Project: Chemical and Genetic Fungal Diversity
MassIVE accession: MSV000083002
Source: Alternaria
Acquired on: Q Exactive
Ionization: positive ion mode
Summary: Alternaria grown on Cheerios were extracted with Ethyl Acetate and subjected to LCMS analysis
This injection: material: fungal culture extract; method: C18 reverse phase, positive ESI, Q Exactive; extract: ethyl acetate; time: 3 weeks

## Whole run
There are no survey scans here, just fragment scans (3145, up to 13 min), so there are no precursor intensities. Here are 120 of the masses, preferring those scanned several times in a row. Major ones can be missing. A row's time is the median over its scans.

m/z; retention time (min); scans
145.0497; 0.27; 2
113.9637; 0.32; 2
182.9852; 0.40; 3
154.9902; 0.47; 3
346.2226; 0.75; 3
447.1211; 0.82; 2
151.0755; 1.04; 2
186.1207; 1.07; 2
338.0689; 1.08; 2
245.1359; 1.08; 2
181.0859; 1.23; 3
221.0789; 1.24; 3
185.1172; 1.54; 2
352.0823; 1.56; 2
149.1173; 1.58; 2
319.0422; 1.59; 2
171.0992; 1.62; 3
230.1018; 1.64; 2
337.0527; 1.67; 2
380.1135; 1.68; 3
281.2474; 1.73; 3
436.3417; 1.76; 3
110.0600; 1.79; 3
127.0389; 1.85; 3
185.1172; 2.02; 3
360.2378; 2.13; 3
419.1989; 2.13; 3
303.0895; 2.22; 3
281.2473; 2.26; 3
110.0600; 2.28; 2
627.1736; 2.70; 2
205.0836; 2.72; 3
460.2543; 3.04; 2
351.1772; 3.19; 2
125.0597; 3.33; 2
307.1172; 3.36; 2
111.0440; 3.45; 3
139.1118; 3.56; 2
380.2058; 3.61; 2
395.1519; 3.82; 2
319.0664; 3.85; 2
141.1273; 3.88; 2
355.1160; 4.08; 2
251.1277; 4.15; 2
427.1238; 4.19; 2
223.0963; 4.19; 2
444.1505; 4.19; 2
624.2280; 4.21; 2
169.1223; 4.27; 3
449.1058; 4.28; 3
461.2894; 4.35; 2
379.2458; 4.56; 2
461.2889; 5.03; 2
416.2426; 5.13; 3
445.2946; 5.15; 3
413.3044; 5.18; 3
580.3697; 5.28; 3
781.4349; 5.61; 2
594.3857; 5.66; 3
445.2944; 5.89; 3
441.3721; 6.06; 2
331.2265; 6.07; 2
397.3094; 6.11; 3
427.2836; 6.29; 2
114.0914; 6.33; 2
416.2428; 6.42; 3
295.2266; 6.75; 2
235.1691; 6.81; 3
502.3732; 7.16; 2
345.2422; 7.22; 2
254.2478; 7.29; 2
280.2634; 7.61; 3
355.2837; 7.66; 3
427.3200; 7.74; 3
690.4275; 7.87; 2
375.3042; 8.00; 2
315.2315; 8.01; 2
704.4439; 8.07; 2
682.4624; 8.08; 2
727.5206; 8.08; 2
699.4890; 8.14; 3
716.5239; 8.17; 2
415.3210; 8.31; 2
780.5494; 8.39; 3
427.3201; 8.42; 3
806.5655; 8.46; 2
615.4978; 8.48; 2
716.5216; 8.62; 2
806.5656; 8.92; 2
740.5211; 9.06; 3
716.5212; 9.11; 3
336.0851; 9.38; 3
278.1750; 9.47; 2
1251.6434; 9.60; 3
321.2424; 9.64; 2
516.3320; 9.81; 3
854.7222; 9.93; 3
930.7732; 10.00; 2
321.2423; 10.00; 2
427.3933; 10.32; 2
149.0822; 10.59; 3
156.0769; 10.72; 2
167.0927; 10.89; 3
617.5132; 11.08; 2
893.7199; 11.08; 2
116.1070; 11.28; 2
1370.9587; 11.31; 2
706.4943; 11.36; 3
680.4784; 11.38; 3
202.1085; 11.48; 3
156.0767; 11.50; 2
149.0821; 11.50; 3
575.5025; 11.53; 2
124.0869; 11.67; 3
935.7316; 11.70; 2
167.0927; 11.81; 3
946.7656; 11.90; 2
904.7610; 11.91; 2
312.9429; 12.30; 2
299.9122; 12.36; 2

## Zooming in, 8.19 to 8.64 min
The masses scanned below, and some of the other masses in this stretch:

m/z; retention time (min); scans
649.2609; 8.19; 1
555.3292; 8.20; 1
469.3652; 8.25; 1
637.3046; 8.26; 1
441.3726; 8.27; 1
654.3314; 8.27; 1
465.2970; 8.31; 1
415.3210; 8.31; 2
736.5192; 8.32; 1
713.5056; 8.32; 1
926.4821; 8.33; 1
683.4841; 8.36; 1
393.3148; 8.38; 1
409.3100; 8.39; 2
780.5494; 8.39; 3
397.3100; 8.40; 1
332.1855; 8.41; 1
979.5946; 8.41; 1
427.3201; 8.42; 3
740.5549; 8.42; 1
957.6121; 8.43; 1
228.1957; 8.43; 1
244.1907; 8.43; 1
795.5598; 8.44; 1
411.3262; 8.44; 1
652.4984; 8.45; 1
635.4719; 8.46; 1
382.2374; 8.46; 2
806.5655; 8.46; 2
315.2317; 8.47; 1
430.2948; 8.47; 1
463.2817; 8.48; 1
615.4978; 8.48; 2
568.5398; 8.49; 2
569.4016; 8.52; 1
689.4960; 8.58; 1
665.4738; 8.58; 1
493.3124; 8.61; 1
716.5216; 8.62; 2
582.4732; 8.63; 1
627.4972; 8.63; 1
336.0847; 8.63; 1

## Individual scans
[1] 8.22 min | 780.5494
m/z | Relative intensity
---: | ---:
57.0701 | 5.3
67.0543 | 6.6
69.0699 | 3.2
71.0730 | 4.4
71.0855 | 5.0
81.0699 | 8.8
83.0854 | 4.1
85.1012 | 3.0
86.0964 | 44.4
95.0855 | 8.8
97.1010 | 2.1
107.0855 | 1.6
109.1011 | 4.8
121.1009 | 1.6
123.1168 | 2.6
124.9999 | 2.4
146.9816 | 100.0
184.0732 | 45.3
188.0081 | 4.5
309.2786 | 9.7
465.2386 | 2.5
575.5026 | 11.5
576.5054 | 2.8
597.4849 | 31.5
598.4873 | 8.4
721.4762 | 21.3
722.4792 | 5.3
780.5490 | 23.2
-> Likely formula C42H80NO8P ([M+Na]+, ion C42H80NNaO8P+). Confidence 0.96. Class: Glycerophospholipids.
Peak assignments:
- m/z 780.5490 C42H80NNaO8P+ precursor
- m/z 721.4762 C39H71NaO8P+ loss of C3H9N
- m/z 309.2786 C20H37O2+
- m/z 188.0081 C4H8NNaO4P+
- m/z 146.9816 C2H5NaO4P+
- m/z 109.1011 C8H13+
- m/z 95.0855 C7H11+
- m/z 86.0964 C5H12N+
- m/z 83.0854 C6H11+
- m/z 81.0699 C6H9+
- m/z 71.0855 C5H11+
- m/z 67.0543 C5H7+
- m/z 57.0701 C4H9+

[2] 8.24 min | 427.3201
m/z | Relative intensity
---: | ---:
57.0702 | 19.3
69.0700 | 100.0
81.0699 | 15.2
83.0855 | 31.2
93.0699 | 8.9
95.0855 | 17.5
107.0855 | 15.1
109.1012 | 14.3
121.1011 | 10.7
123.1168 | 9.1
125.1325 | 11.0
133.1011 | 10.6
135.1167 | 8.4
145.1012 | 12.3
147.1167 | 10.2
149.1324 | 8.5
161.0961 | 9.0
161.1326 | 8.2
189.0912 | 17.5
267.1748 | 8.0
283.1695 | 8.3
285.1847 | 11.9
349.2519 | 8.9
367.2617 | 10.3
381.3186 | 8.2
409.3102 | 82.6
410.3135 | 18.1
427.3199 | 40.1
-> Likely formula C28H42O3 ([M+H]+, ion C28H43O3+). Confidence 0.81. Class: Steroids and steroid derivatives.
Structure candidates for C28H42O3 [M+H]+, most likely first:
- 5,8-Epidioxyergosta-6,9(11),22-trien-3-ol, CC(C)C(C)C=CC(C)C1CCC2C34C=CC5(CC(O)CCC5(C)C3=CCC12C)OO4: 0.07
- CC(C)C(C)C=CC(C)C1CCC2C3C(=O)C4OC45CC(O)CCC5(C)C3=CCC12C: 0.06
- something else: 0.87
Peak assignments:
- m/z 427.3199 C28H43O3+ precursor
- m/z 409.3102 C28H41O2+ loss of H2O
- m/z 367.2617 C25H35O2+ loss of C3H8O
- m/z 349.2519 C25H33O+
- m/z 285.1847 C19H25O2+ loss of C9H18O
- m/z 283.1695 C19H23O2+ loss of C9H20O
- m/z 267.1748 C19H23O+ loss of C9H20O2
- m/z 189.0912 C12H13O2+
- m/z 161.1326 C12H17+
- m/z 161.0961 C11H13O+
- m/z 149.1324 C11H17+
- m/z 147.1167 C11H15+
- m/z 145.1012 C11H13+
- m/z 135.1167 C10H15+
- m/z 133.1011 C10H13+
- m/z 125.1325 C9H17+
- m/z 123.1168 C9H15+
- m/z 121.1011 C9H13+
- m/z 109.1012 C8H13+
- m/z 107.0855 C8H11+
- m/z 95.0855 C7H11+
- m/z 93.0699 C7H9+
- m/z 83.0855 C6H11+
- m/z 81.0699 C6H9+
- m/z 69.0700 C5H9+
- m/z 57.0702 C4H9+

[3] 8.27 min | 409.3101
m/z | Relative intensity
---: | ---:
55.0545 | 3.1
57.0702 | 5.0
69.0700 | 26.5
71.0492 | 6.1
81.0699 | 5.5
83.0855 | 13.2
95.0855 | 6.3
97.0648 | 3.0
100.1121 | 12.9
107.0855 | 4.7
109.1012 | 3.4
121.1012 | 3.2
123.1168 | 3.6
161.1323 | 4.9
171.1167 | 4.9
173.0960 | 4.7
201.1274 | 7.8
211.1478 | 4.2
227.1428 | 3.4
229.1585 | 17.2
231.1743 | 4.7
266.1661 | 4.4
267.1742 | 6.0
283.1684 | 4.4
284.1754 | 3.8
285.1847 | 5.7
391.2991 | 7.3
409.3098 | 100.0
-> Elutes with scan 2, and together they fit one molecule, C28H42O3, as [M+H]+ there and [M+H-H2O]+ here. That would make the ion C28H41O2+.
Peak assignments:
- m/z 409.3098 C28H41O2+ precursor
- m/z 391.2991 C28H39O+ loss of H2O
- m/z 285.1847 C19H25O2+ loss of C9H16
- m/z 283.1684 C19H23O2+ loss of C9H18
- m/z 267.1742 C19H23O+ loss of C9H18O
- m/z 266.1661 C19H22O+•
- m/z 231.1743 C16H23O+ loss of C12H18O
- m/z 229.1585 C16H21O+ loss of C12H20O
- m/z 227.1428 C16H19O+ loss of C12H22O
- m/z 211.1478 C16H19+ loss of C12H22O2
- m/z 201.1274 C14H17O+
- m/z 173.0960 C12H13O+
- m/z 171.1167 C13H15+
- m/z 161.1323 C12H17+
- m/z 123.1168 C9H15+
- m/z 121.1012 C9H13+
- m/z 109.1012 C8H13+
- m/z 107.0855 C8H11+
- m/z 97.0648 C6H9O+
- m/z 95.0855 C7H11+
- m/z 83.0855 C6H11+
- m/z 81.0699 C6H9+
- m/z 71.0492 C4H7O+
- m/z 69.0700 C5H9+
- m/z 57.0702 C4H9+
- m/z 55.0545 C4H7+

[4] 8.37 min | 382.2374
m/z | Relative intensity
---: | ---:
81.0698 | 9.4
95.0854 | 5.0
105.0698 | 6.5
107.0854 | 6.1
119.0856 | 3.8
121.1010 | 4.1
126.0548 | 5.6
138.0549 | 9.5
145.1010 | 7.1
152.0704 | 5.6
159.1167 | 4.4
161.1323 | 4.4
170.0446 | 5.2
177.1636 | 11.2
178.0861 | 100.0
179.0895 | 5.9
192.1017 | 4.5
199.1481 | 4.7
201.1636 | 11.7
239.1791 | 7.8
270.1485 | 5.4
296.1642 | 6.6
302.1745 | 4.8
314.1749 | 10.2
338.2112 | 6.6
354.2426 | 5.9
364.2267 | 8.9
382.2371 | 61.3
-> The ion is C24H32NO3+. Confidence 1.00.
Peak assignments:
- m/z 382.2371 C24H32NO3+ precursor
- m/z 364.2267 C24H30NO2+ loss of H2O
- m/z 354.2426 C23H32NO2+ loss of CO
- m/z 338.2112 C22H28NO2+ loss of C2H4O
- m/z 314.1749 C19H24NO3+ loss of C5H8
- m/z 302.1745 C18H24NO3+ loss of C6H8
- m/z 296.1642 C19H22NO2+ loss of C5H10O
- m/z 270.1485 C17H20NO2+ loss of C7H12O
- m/z 239.1791 C18H23+ loss of C6H9NO3
- m/z 201.1636 C15H21+ loss of C9H11NO3
- m/z 199.1481 C15H19+ loss of C9H13NO3
- m/z 192.1017 C11H14NO2+ loss of C13H18O
- m/z 178.0861 C10H12NO2+
- m/z 177.1636 C13H21+
- m/z 161.1323 C12H17+
- m/z 159.1167 C12H15+
- m/z 152.0704 C8H10NO2+
- m/z 145.1010 C11H13+
- m/z 138.0549 C7H8NO2+
- m/z 126.0548 C6H8NO2+
- m/z 121.1010 C9H13+
- m/z 107.0854 C8H11+
- m/z 105.0698 C8H9+
- m/z 95.0854 C7H11+
- m/z 81.0698 C6H9+

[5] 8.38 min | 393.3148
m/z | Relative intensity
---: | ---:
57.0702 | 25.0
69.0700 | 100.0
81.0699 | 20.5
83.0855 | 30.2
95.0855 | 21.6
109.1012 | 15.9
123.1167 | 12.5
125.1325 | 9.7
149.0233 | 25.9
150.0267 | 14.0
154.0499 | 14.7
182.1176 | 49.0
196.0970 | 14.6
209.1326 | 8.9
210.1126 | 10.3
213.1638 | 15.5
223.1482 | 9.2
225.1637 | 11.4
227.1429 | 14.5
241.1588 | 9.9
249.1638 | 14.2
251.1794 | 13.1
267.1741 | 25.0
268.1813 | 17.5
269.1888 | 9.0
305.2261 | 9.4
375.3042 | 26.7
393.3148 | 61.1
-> The ion is C28H41O+. Confidence 0.96. Class: Steroids and steroid derivatives.
Peak assignments:
- m/z 393.3148 C28H41O+ precursor
- m/z 375.3042 C28H39+ loss of H2O
- m/z 305.2261 C23H29+ loss of C5H12O
- m/z 269.1888 C19H25O+ loss of C9H16
- m/z 268.1813 C19H24O+•
- m/z 267.1741 C19H23O+ loss of C9H18
- m/z 251.1794 C19H23+ loss of C9H18O
- m/z 249.1638 C19H21+ loss of C9H20O
- m/z 241.1588 C17H21O+ loss of C11H20
- m/z 227.1429 C16H19O+ loss of C12H22
- m/z 225.1637 C17H21+ loss of C11H20O
- m/z 223.1482 C17H19+ loss of C11H22O
- m/z 213.1638 C16H21+ loss of C12H20O
- m/z 209.1326 C16H17+ loss of C12H24O
- m/z 125.1325 C9H17+
- m/z 123.1167 C9H15+
- m/z 109.1012 C8H13+
- m/z 95.0855 C7H11+
- m/z 83.0855 C6H11+
- m/z 81.0699 C6H9+
- m/z 69.0700 C5H9+
- m/z 57.0702 C4H9+

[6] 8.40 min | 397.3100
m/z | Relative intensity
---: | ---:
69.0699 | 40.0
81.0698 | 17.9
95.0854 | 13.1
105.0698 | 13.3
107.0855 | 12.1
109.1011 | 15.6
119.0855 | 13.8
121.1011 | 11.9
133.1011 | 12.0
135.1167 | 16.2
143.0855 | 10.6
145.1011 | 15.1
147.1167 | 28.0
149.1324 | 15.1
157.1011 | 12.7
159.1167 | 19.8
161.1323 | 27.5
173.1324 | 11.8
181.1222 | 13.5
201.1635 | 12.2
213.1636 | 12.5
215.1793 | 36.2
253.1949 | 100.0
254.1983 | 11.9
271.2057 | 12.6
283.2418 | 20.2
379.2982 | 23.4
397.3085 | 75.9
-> The ion is C27H41O2+. Confidence 1.00.
Peak assignments:
- m/z 397.3085 C27H41O2+ precursor
- m/z 379.2982 C27H39O+ loss of H2O
- m/z 283.2418 C21H31+ loss of C6H10O2
- m/z 271.2057 C19H27O+ loss of C8H14O
- m/z 253.1949 C19H25+ loss of C8H16O2
- m/z 215.1793 C16H23+ loss of C11H18O2
- m/z 213.1636 C16H21+ loss of C11H20O2
- m/z 201.1635 C15H21+ loss of C12H20O2
- m/z 181.1222 C11H17O2+
- m/z 173.1324 C13H17+
- m/z 161.1323 C12H17+
- m/z 159.1167 C12H15+
- m/z 157.1011 C12H13+
- m/z 149.1324 C11H17+
- m/z 147.1167 C11H15+
- m/z 145.1011 C11H13+
- m/z 143.0855 C11H11+
- m/z 135.1167 C10H15+
- m/z 133.1011 C10H13+
- m/z 121.1011 C9H13+
- m/z 119.0855 C9H11+
- m/z 109.1011 C8H13+
- m/z 107.0855 C8H11+
- m/z 105.0698 C8H9+
- m/z 95.0854 C7H11+
- m/z 81.0698 C6H9+
- m/z 69.0699 C5H9+

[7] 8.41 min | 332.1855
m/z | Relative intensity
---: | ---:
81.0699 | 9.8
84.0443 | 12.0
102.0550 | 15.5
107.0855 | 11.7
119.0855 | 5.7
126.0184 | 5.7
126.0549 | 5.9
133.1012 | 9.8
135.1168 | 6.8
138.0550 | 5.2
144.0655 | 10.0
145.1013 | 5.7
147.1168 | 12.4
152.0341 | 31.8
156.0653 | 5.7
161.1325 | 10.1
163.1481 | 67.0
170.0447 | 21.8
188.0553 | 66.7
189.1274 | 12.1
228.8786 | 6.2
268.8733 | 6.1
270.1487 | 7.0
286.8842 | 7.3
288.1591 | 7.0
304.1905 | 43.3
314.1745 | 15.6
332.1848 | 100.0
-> The ion is C19H26NO4+. Confidence 1.00.
Peak assignments:
- m/z 332.1848 C19H26NO4+ precursor
- m/z 314.1745 C19H24NO3+ loss of H2O
- m/z 304.1905 C18H26NO3+ loss of CO
- m/z 288.1591 C17H22NO3+ loss of C2H4O
- m/z 270.1487 C17H20NO2+ loss of C2H6O2
- m/z 189.1274 C13H17O+ loss of C6H9NO3
- m/z 170.0447 C7H8NO4+ loss of C12H18
- m/z 163.1481 C12H19+ loss of C7H7NO4
- m/z 161.1325 C12H17+ loss of C7H9NO4
- m/z 156.0653 C7H10NO3+ loss of C12H16O
- m/z 152.0341 C7H6NO3+ loss of C12H20O
- m/z 147.1168 C11H15+ loss of C8H11NO4
- m/z 145.1013 C11H13+ loss of C8H13NO4
- m/z 144.0655 C6H10NO3+ loss of C13H16O
- m/z 138.0550 C7H8NO2+ loss of C12H18O2
- m/z 135.1168 C10H15+ loss of C9H11NO4
- m/z 133.1012 C10H13+ loss of C9H13NO4
- m/z 126.0549 C6H8NO2+
- m/z 126.0184 C5H4NO3+
- m/z 119.0855 C9H11+
- m/z 107.0855 C8H11+
- m/z 102.0550 C4H8NO2+
- m/z 84.0443 C4H6NO+
- m/z 81.0699 C6H9+

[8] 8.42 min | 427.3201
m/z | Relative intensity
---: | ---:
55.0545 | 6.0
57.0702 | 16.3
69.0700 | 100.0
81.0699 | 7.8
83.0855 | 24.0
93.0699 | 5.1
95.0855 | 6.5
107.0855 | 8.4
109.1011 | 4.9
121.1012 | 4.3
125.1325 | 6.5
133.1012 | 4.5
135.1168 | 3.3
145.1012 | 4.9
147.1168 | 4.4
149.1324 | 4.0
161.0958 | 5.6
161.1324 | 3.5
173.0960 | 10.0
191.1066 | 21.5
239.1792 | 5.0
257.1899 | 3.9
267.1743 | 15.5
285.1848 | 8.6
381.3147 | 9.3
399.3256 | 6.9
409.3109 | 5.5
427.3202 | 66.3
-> Level 3: related to the [M+H]+ ion of Ergosterol peroxide, CC(C)C(C)C=CC(C)C1CCC2C1(C)CCC1C23C=CC2(CC(O)CCC12C)OO3, with -H2 (-2.0157 Da). 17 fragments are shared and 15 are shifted. That gives C28H42O3 ([M+H]+). The link is tentative.
Peak assignments:
- m/z 427.3202 C28H43O3+ precursor
- m/z 409.3109 C28H41O2+ loss of H2O
- m/z 267.1743 C19H23O+ loss of C9H20O2
- m/z 191.1066 C12H15O2+
- m/z 173.0960 C12H13O+
- m/z 161.1324 C12H17+
- m/z 161.0958 C11H13O+
- m/z 149.1324 C11H17+
- m/z 147.1168 C11H15+
- m/z 145.1012 C11H13+
- m/z 135.1168 C10H15+
- m/z 133.1012 C10H13+
- m/z 121.1012 C9H13+
- m/z 109.1011 C8H13+
- m/z 107.0855 C8H11+
- m/z 95.0855 C7H11+
- m/z 93.0699 C7H9+
- m/z 83.0855 C6H11+
- m/z 81.0699 C6H9+
- m/z 69.0700 C5H9+
- m/z 57.0702 C4H9+
- m/z 55.0545 C4H7+

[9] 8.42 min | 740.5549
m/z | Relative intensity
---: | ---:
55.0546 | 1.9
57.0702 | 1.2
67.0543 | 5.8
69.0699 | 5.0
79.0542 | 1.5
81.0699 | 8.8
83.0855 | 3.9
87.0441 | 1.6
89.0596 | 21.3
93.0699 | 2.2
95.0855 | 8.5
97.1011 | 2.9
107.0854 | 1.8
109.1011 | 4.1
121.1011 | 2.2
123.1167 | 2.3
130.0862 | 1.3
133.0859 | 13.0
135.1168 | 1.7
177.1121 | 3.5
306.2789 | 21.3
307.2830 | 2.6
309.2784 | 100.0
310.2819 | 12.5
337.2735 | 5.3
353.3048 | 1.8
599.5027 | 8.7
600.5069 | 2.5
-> The ion is C38H78NO12+. Confidence 1.00. Class: Fatty Acyls.
Peak assignments:
- m/z 337.2735 C21H37O3+
- m/z 309.2784 C20H37O2+
- m/z 306.2789 C20H36NO+
- m/z 133.0859 C6H13O3+
- m/z 109.1011 C8H13+
- m/z 95.0855 C7H11+
- m/z 89.0596 C4H9O2+
- m/z 81.0699 C6H9+
- m/z 69.0699 C5H9+
- m/z 67.0543 C5H7+

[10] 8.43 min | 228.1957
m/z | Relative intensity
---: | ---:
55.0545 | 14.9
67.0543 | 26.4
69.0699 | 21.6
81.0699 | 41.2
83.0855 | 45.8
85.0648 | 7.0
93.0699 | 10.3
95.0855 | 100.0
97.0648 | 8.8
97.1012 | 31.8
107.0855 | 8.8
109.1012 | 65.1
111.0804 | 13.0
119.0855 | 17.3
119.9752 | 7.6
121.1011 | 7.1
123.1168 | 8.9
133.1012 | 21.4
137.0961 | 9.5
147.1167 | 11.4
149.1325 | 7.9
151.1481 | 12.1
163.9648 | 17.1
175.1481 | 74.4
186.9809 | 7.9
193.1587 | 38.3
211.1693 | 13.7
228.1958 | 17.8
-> The ion is C13H26NO2+. Confidence 1.00. Class: Fatty Acyls.
Peak assignments:
- m/z 228.1958 C13H26NO2+ precursor
- m/z 211.1693 C13H23O2+ loss of NH3
- m/z 193.1587 C13H21O+ loss of H2O + NH3
- m/z 175.1481 C13H19+ loss of 2 H2O + NH3
- m/z 151.1481 C11H19+ loss of C2H7NO2
- m/z 149.1325 C11H17+
- m/z 147.1167 C11H15+
- m/z 133.1012 C10H13+
- m/z 123.1168 C9H15+ loss of C4H11NO2
- m/z 121.1011 C9H13+
- m/z 119.0855 C9H11+
- m/z 111.0804 C7H11O+ loss of C6H15NO
- m/z 109.1012 C8H13+ loss of C5H13NO2
- m/z 107.0855 C8H11+
- m/z 97.1012 C7H13+ loss of C6H13NO2
- m/z 97.0648 C6H9O+ loss of C7H17NO
- m/z 95.0855 C7H11+ loss of C6H15NO2
- m/z 93.0699 C7H9+
- m/z 85.0648 C5H9O+ loss of C8H17NO
- m/z 83.0855 C6H11+ loss of C7H15NO2
- m/z 81.0699 C6H9+ loss of C7H17NO2
- m/z 69.0699 C5H9+ loss of C8H17NO2
- m/z 67.0543 C5H7+ loss of C8H19NO2
- m/z 55.0545 C4H7+ loss of C9H19NO2

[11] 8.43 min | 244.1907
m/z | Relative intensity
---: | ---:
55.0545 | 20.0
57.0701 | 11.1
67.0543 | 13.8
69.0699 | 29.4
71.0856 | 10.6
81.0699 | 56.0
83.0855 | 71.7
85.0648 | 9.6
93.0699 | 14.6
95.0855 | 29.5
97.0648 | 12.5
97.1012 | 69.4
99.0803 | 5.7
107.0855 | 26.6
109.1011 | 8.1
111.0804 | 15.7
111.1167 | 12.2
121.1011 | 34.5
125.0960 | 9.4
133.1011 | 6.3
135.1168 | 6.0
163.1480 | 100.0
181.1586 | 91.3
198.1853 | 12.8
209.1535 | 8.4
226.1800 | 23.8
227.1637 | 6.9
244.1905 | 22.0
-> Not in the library, but it fragments like Brassylic acid (O=C(O)CCCCCCCCCCCC(=O)O) offset by -0.9840 = +HN -O. (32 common, 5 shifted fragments) Ion C13H26NO3+, neutral C13H25NO3. Likely change: O replaced by NH (such as acid to amide). The link is tentative.
Peak assignments:
- m/z 244.1905 C13H26NO3+ precursor
- m/z 227.1637 C13H23O3+ loss of NH3
- m/z 226.1800 C13H24NO2+ loss of H2O
- m/z 209.1535 C13H21O2+ loss of H2O + NH3
- m/z 198.1853 C12H24NO+ loss of CH2O2
- m/z 181.1586 C12H21O+ loss of CH5NO2
- m/z 163.1480 C12H19+
- m/z 135.1168 C10H15+
- m/z 125.0960 C8H13O+ loss of C5H13NO2
- m/z 121.1011 C9H13+
- m/z 111.0804 C7H11O+ loss of C6H15NO2
- m/z 109.1011 C8H13+ loss of C5H13NO3
- m/z 107.0855 C8H11+
- m/z 97.1012 C7H13+ loss of C6H13NO3
- m/z 97.0648 C6H9O+ loss of C7H17NO2
- m/z 95.0855 C7H11+ loss of C6H15NO3
- m/z 93.0699 C7H9+
- m/z 85.0648 C5H9O+ loss of C8H17NO2
- m/z 83.0855 C6H11+ loss of C7H15NO3
- m/z 81.0699 C6H9+ loss of C7H17NO3
- m/z 71.0856 C5H11+ loss of C8H15NO3
- m/z 69.0699 C5H9+ loss of C8H17NO3
- m/z 67.0543 C5H7+ loss of C8H19NO3
- m/z 57.0701 C4H9+ loss of C9H17NO3
- m/z 55.0545 C4H7+ loss of C9H19NO3

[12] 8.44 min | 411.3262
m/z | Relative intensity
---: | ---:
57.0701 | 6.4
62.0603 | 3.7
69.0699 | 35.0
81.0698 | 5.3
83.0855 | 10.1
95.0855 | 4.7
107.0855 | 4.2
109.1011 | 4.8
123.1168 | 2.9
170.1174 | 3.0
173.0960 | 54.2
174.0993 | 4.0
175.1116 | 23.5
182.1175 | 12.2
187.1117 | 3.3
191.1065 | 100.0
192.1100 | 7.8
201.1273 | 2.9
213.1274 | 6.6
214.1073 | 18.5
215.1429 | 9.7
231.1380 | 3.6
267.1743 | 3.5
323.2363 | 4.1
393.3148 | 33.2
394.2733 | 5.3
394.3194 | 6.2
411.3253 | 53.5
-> The ion is C28H43O2+. Confidence 0.98.
Peak assignments:
- m/z 411.3253 C28H43O2+ precursor
- m/z 393.3148 C28H41O+ loss of H2O
- m/z 323.2363 C23H31O+ loss of C5H12O
- m/z 215.1429 C15H19O+ loss of C13H24O
- m/z 213.1274 C15H17O+ loss of C13H26O
- m/z 191.1065 C12H15O2+
- m/z 175.1116 C12H15O+
- m/z 173.0960 C12H13O+
- m/z 109.1011 C8H13+
- m/z 107.0855 C8H11+
- m/z 95.0855 C7H11+
- m/z 83.0855 C6H11+
- m/z 81.0698 C6H9+
- m/z 69.0699 C5H9+
- m/z 57.0701 C4H9+

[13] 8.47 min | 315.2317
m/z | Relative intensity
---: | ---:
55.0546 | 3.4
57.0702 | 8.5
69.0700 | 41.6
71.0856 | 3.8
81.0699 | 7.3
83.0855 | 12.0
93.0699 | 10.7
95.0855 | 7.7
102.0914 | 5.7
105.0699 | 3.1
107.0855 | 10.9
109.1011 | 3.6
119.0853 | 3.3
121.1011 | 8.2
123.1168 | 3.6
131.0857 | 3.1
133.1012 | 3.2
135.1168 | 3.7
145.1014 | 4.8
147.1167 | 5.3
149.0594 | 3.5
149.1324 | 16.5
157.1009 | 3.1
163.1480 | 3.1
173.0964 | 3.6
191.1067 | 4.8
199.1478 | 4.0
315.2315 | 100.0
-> The ion is C21H31O2+. Confidence 1.00.
Peak assignments:
- m/z 315.2315 C21H31O2+ precursor
- m/z 199.1478 C15H19+ loss of C6H12O2
- m/z 191.1067 C12H15O2+ loss of C9H16
- m/z 173.0964 C12H13O+ loss of C9H18O
- m/z 163.1480 C12H19+ loss of C9H12O2
- m/z 157.1009 C12H13+ loss of C9H18O2
- m/z 149.1324 C11H17+ loss of C10H14O2
- m/z 149.0594 C9H9O2+ loss of C12H22
- m/z 147.1167 C11H15+ loss of C10H16O2
- m/z 145.1014 C11H13+ loss of C10H18O2
- m/z 135.1168 C10H15+ loss of C11H16O2
- m/z 133.1012 C10H13+ loss of C11H18O2
- m/z 131.0857 C10H11+ loss of C11H20O2
- m/z 123.1168 C9H15+ loss of C12H16O2
- m/z 121.1011 C9H13+ loss of C12H18O2
- m/z 119.0853 C9H11+ loss of C12H20O2
- m/z 109.1011 C8H13+
- m/z 107.0855 C8H11+
- m/z 105.0699 C8H9+
- m/z 95.0855 C7H11+
- m/z 93.0699 C7H9+
- m/z 83.0855 C6H11+
- m/z 81.0699 C6H9+
- m/z 71.0856 C5H11+
- m/z 69.0700 C5H9+
- m/z 57.0702 C4H9+
- m/z 55.0546 C4H7+

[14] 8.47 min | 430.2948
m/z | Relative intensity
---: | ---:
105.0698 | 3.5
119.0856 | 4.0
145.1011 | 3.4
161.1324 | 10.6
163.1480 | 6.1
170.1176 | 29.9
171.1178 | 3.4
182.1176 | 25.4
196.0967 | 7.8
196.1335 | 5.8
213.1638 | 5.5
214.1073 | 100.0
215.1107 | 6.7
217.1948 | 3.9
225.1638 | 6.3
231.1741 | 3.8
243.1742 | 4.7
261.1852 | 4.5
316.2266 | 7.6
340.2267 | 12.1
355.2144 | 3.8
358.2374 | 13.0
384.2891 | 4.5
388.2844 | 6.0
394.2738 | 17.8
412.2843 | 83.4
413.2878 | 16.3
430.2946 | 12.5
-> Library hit: C1C(C)CC2C=CC(C3(C)OC3C)C(C(=O)c3c(O)c(C(C)CC)n(C)c3O)C2C1C; C26H39NO4; [M+H]+.
Peak assignments:
- m/z 430.2946 C26H40NO4+ precursor
- m/z 412.2843 C26H38NO3+ loss of H2O
- m/z 394.2738 C26H36NO2+ loss of 2 H2O
- m/z 388.2844 C24H38NO3+ loss of C2H2O
- m/z 384.2891 C25H38NO2+ loss of CH2O2
- m/z 358.2374 C22H32NO3+ (piece *C1C=CC2CC(C)CC(C)C2C1C(=O)c1c(O)c(C(C)CC)n(C)c1O)
- m/z 340.2267 C22H30NO2+ loss of C4H10O2
- m/z 316.2266 C20H30NO2+ loss of C6H10O2
- m/z 261.1852 C17H25O2+ (piece *C(=O)C1C2C(C)CC(C)CC2C=CC1C1(C)OC1C)
- m/z 243.1742 C17H23O+ loss of C9H17NO3
- m/z 231.1741 C16H23O+ loss of C10H17NO3
- m/z 225.1638 C17H21+
- m/z 217.1948 C16H25+
- m/z 214.1073 C10H16NO4+
- m/z 213.1638 C16H21+
- m/z 196.1335 C11H18NO2+
- m/z 196.0967 C10H14NO3+ (piece *C(=O)c1c(O)c(C(C)CC)n(C)c1O)
- m/z 182.1176 C10H16NO2+
- m/z 170.1176 C9H16NO2+ (piece *c1c(O)c(C(C)CC)n(C)c1O)
- m/z 163.1480 C12H19+
- m/z 161.1324 C12H17+
- m/z 145.1011 C11H13+
- m/z 119.0856 C9H11+
- m/z 105.0698 C8H9+

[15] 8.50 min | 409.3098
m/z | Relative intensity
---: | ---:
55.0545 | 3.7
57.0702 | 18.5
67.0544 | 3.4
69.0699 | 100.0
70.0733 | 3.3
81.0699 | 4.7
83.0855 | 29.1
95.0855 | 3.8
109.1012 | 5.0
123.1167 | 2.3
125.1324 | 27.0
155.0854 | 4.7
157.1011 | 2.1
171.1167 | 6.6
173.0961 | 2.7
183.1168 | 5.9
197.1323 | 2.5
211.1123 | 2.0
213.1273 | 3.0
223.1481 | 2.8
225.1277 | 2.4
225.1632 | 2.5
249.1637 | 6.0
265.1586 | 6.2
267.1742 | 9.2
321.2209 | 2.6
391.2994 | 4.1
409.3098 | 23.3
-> This mass peaks at the same time as that of scan 2, and together they fit one molecule, C28H42O3, as [M+H]+ there and [M+H-H2O]+ here. The ion is then C28H41O2+.
Structure candidates for C28H40O2 [M+H]+, most likely first:
- Tricholimbrin C, Cc1c2c(cc3c1CCC1(C)C3C(=O)CC1C(C)C=CC(C)C(C)C)CCC(O)C2: 0.08
- Citreoanthrasteroide A, Cc1c2c(cc3c1C(=O)CC1(C)C3CCC1C(C)C=CC(C)C(C)C)CCC(O)C2: 0.03
- something else: 0.89
Peak assignments:
- m/z 409.3098 C28H41O2+ precursor
- m/z 391.2994 C28H39O+ loss of H2O
- m/z 267.1742 C19H23O+ loss of C9H18O
- m/z 265.1586 C19H21O+ loss of C9H20O
- m/z 249.1637 C19H21+ loss of C9H20O2
- m/z 183.1168 C14H15+
- m/z 171.1167 C13H15+
- m/z 155.0854 C12H11+
- m/z 125.1324 C9H17+
- m/z 109.1012 C8H13+
- m/z 83.0855 C6H11+
- m/z 81.0699 C6H9+
- m/z 69.0699 C5H9+
- m/z 57.0702 C4H9+

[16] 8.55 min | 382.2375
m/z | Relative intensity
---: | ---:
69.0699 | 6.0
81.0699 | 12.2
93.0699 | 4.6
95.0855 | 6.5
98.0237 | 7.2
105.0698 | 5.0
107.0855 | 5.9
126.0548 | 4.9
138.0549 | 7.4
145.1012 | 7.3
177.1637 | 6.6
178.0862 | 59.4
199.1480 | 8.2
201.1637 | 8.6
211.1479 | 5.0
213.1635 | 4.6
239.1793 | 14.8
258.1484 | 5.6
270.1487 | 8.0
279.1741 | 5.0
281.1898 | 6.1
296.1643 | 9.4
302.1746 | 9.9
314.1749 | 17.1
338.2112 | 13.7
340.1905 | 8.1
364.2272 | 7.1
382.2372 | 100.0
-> The ion is C24H32NO3+. Confidence 0.99.
Peak assignments:
- m/z 382.2372 C24H32NO3+ precursor
- m/z 364.2272 C24H30NO2+ loss of H2O
- m/z 340.1905 C21H26NO3+ loss of C3H6
- m/z 338.2112 C22H28NO2+ loss of C2H4O
- m/z 314.1749 C19H24NO3+ loss of C5H8
- m/z 302.1746 C18H24NO3+ loss of C6H8
- m/z 296.1643 C19H22NO2+ loss of C5H10O
- m/z 281.1898 C20H25O+ loss of C4H7NO2
- m/z 279.1741 C20H23O+ loss of C4H9NO2
- m/z 270.1487 C17H20NO2+ loss of C7H12O
- m/z 258.1484 C16H20NO2+ loss of C8H12O
- m/z 239.1793 C18H23+ loss of C6H9NO3
- m/z 213.1635 C16H21+ loss of C8H11NO3
- m/z 211.1479 C16H19+ loss of C8H13NO3
- m/z 201.1637 C15H21+ loss of C9H11NO3
- m/z 199.1480 C15H19+ loss of C9H13NO3
- m/z 178.0862 C10H12NO2+
- m/z 177.1637 C13H21+
- m/z 145.1012 C11H13+
- m/z 138.0549 C7H8NO2+
- m/z 126.0548 C6H8NO2+
- m/z 107.0855 C8H11+
- m/z 105.0698 C8H9+
- m/z 98.0237 C4H4NO2+
- m/z 95.0855 C7H11+
- m/z 93.0699 C7H9+
- m/z 81.0699 C6H9+
- m/z 69.0699 C5H9+

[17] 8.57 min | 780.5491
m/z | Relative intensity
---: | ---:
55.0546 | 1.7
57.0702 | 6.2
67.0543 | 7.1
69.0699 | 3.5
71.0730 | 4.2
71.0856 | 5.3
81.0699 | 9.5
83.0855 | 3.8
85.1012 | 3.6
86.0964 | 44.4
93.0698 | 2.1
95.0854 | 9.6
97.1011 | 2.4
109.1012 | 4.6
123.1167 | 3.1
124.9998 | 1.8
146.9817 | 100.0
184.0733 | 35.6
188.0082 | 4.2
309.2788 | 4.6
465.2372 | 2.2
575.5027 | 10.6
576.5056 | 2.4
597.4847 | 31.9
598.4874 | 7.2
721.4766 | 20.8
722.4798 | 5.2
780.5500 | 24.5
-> Likely formula C42H80NO8P ([M+Na]+, ion C42H80NNaO8P+). Confidence 0.96. Class: Glycerophospholipids.
Peak assignments:
- m/z 780.5500 C42H80NNaO8P+ precursor
- m/z 721.4766 C39H71NaO8P+ loss of C3H9N
- m/z 309.2788 C20H37O2+
- m/z 188.0082 C4H8NNaO4P+
- m/z 146.9817 C2H5NaO4P+
- m/z 109.1012 C8H13+
- m/z 95.0854 C7H11+
- m/z 86.0964 C5H12N+
- m/z 81.0699 C6H9+
- m/z 71.0856 C5H11+
- m/z 67.0543 C5H7+
- m/z 57.0702 C4H9+

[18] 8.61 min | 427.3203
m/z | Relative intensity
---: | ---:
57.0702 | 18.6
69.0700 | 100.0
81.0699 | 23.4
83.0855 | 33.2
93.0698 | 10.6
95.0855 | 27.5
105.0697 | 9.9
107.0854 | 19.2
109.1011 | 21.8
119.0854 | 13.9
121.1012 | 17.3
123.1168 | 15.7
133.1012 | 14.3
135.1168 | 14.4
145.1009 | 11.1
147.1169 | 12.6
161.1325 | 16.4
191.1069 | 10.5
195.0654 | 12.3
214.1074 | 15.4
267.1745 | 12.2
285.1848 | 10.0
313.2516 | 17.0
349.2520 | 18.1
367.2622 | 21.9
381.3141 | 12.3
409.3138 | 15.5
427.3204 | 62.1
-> The ion is C28H43O3+. Confidence 1.00. Class: Steroids and steroid derivatives.
Peak assignments:
- m/z 427.3204 C28H43O3+ precursor
- m/z 381.3141 C27H41O+ loss of CH2O2
- m/z 367.2622 C25H35O2+ loss of C3H8O
- m/z 349.2520 C25H33O+
- m/z 313.2516 C22H33O+ loss of C6H10O2
- m/z 285.1848 C19H25O2+ loss of C9H18O
- m/z 267.1745 C19H23O+ loss of C9H20O2
- m/z 191.1069 C12H15O2+
- m/z 161.1325 C12H17+
- m/z 147.1169 C11H15+
- m/z 145.1009 C11H13+
- m/z 135.1168 C10H15+
- m/z 133.1012 C10H13+
- m/z 123.1168 C9H15+
- m/z 121.1012 C9H13+
- m/z 119.0854 C9H11+
- m/z 109.1011 C8H13+
- m/z 107.0854 C8H11+
- m/z 105.0697 C8H9+
- m/z 95.0855 C7H11+
- m/z 93.0698 C7H9+
- m/z 83.0855 C6H11+
- m/z 81.0699 C6H9+
- m/z 69.0700 C5H9+
- m/z 57.0702 C4H9+

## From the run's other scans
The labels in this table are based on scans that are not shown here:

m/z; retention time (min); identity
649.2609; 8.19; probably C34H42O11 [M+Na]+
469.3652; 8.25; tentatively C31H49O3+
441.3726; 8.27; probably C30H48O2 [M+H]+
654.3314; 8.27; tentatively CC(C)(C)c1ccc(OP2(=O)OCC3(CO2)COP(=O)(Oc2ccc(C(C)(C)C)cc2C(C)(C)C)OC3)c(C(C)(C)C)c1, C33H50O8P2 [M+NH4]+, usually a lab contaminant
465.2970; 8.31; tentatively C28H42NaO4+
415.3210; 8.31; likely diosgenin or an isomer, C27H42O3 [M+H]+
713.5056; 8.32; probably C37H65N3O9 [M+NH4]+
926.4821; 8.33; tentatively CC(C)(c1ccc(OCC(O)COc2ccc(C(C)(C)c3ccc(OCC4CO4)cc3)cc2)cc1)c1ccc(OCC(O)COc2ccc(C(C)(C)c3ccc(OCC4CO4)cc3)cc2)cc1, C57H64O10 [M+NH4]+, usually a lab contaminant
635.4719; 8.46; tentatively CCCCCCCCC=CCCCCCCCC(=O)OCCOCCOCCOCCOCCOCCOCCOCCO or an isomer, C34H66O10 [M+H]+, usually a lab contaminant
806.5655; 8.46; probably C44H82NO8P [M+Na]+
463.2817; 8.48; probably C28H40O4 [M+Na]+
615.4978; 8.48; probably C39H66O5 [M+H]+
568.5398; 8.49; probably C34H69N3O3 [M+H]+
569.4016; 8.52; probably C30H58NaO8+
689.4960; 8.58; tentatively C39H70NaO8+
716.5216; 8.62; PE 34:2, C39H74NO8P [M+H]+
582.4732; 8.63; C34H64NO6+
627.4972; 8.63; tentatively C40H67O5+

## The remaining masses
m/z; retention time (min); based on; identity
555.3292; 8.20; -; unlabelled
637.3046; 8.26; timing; probably [M+H]+ of the molecule that gives 654.3314 (C33H50O8P2), usually a lab contaminant
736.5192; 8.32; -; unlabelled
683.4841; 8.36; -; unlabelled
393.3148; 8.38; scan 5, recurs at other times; C28H41O+ (perhaps background, or a peak's tail)
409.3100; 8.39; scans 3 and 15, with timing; probably [M+H-H2O]+ of the molecule that gives 427.3201 (C28H42O3)
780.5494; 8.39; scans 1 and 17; probably C42H80NO8P [M+Na]+
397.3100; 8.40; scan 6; C27H41O2+
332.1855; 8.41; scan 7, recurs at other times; C19H26NO4+ (perhaps background, or a peak's tail)
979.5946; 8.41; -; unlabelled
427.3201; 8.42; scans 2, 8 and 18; probably C28H42O3 [M+H]+
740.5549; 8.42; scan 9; C38H78NO12+
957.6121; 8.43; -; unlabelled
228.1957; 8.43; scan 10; C13H26NO2+
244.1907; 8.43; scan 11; C13H26NO3+
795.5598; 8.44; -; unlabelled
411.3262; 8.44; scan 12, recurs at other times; C28H43O2+ (perhaps background, or a peak's tail)
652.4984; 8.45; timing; probably [M+NH4]+ of the molecule that gives 635.4719 (C34H66O10), usually a lab contaminant
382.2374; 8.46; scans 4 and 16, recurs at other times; C24H32NO3+ (perhaps background, or a peak's tail)
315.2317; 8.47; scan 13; C21H31O2+
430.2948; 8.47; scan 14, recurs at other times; putatively CCC(C)c1c(O)c(C(=O)C2C3C(C)CC(C)CC3C=CC2C2(C)OC2C)c(O)n1C, C26H39NO4 [M+H]+ (perhaps background, or a peak's tail)
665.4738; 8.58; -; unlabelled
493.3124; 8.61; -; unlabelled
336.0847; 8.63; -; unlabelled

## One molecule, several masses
- At 8.27 min, 2 masses probably come from one molecule, tentatively CC(C)(C)c1ccc(OP2(=O)OCC3(CO2)COP(=O)(Oc2ccc(C(C)(C)C)cc2C(C)(C)C)OC3)c(C(C)(C)C)c1 (C33H50O8P2), usually a lab contaminant: 654.3314 [M+NH4]+ and 637.3046 [M+H]+.
- At 8.42 min, 2 masses probably come from one molecule, C28H42O3: 427.3201 [M+H]+ and 409.3100 [M+H-H2O]+.
- At 8.46 min, 2 masses probably come from one molecule, tentatively CCCCCCCCC=CCCCCCCCC(=O)OCCOCCOCCOCCOCCOCCOCCOCCO or an isomer (C34H66O10), usually a lab contaminant: 635.4719 [M+H]+ and 652.4984 [M+NH4]+.